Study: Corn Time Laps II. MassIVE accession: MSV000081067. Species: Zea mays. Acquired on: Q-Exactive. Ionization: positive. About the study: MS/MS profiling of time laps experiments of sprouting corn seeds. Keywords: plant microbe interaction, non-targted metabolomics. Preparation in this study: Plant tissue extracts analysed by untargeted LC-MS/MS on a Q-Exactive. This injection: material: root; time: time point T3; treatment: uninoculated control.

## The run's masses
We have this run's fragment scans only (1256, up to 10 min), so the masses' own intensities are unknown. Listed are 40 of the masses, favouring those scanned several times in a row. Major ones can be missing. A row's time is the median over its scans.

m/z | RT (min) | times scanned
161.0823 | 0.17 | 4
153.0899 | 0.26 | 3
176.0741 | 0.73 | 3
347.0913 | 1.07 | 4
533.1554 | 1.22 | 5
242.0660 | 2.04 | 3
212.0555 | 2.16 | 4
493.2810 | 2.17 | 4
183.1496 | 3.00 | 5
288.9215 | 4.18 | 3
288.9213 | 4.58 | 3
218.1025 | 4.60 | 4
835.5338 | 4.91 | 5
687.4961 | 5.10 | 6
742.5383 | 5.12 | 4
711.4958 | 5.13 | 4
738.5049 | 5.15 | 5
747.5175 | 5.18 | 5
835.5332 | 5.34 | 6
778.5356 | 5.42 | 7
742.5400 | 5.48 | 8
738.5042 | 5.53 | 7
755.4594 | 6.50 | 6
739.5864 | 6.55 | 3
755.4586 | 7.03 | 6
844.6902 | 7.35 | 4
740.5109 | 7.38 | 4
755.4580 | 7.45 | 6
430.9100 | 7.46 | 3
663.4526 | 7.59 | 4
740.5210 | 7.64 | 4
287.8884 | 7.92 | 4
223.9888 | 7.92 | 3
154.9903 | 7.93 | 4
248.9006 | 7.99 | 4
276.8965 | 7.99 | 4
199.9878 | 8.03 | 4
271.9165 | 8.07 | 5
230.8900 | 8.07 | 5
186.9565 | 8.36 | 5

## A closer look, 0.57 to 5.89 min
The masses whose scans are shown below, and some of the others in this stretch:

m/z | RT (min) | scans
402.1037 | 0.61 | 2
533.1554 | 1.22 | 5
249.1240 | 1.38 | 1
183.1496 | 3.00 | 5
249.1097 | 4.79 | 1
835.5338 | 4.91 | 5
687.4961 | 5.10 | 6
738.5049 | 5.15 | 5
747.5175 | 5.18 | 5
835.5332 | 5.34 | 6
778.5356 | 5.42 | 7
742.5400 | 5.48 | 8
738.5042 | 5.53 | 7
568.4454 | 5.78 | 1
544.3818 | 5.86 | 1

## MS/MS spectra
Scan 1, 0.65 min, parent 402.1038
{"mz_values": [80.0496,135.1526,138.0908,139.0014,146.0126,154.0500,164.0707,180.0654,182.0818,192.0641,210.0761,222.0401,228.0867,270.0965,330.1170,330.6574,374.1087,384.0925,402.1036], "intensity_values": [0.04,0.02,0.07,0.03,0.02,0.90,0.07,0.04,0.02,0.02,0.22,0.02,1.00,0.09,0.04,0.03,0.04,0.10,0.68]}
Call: Ranked ion formulas (unconfirmed): C16H20NO11+, score 0.82. If C16H20NO11+: assigned product ions: 384.0925 C16H18NO10+, 374.1087 C15H20NO10+, 270.0965 C12H16NO6+, 228.0867 C10H14NO5+, 210.0761 C10H12NO4+, 180.0654 C9H10NO3+, 164.0707 C9H10NO2+, 154.0500 C7H8NO3+, 138.0908 C8H12NO+, 80.0496 C5H6N+.

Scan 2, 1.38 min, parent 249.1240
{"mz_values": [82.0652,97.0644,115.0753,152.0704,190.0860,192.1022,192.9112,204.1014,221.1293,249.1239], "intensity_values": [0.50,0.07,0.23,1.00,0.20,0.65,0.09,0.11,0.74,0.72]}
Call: Ion C13H17N2O3+, likely [M+H]+ of C13H16N2O3; structure open.
Peak formulas, by exact mass: 249.1239 = C13H17N2O3+ precursor | 221.1293 = C12H17N2O2+ | 204.1014 = C12H14NO2+ | 192.1022 = C11H14NO2+ | 190.0860 = C11H12NO2+ | 152.0704 = C8H10NO2+ | 115.0753 = C6H11O2+ | 97.0644 = C6H9O+ | 82.0652 = C5H8N+

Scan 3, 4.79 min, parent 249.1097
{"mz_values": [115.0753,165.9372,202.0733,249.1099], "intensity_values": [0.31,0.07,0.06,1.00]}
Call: Best ion formula, uncertain: C12H18NaO4+.
Peak formulas, by exact mass: 249.1099 = C12H18NaO4+ precursor | 115.0753 = C6H11O2+
Structure candidates for C12H18O4 [M+Na]+, most likely first: Dibutyl squarate, CCCCOc1c(OCCCC)c(=O)c1=O: 27% | not listed: 73%

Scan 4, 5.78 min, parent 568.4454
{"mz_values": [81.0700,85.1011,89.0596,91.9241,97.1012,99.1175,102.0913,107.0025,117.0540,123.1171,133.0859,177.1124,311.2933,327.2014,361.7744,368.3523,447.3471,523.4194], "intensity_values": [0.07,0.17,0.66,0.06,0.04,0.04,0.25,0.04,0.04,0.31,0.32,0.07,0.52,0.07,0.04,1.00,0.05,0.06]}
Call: Fragments with one fitting formula: 123.1171 C9H15+, 89.0596 C4H9O2+, 85.1011 C6H13+, 81.0700 C6H9+. Often a marker: 89.0596 (polyethylene glycol unit); isomers are possible.

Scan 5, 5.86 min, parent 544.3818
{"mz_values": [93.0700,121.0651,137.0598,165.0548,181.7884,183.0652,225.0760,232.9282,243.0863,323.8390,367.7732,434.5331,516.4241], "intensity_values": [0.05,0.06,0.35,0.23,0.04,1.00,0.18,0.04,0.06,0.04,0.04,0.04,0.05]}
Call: Ranked ion formulas (unconfirmed): C27H55NNaO8+, score 0.31. Fragments with one fitting formula: 121.0651 C8H9O+.

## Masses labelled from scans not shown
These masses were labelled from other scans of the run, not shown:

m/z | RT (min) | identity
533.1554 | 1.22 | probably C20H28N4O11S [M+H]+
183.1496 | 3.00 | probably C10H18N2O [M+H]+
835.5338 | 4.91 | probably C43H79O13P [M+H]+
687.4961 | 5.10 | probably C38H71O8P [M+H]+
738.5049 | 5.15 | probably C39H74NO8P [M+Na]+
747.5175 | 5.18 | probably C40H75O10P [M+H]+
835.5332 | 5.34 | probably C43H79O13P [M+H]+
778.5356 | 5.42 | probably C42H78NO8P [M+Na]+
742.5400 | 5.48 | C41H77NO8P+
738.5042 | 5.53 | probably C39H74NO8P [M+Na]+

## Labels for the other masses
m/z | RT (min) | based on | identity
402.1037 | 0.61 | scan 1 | not assigned
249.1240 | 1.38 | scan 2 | probably C13H16N2O3 [M+H]+
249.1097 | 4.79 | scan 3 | tentatively C12H18NaO4+
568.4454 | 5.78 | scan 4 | not assigned
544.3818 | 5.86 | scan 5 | not assigned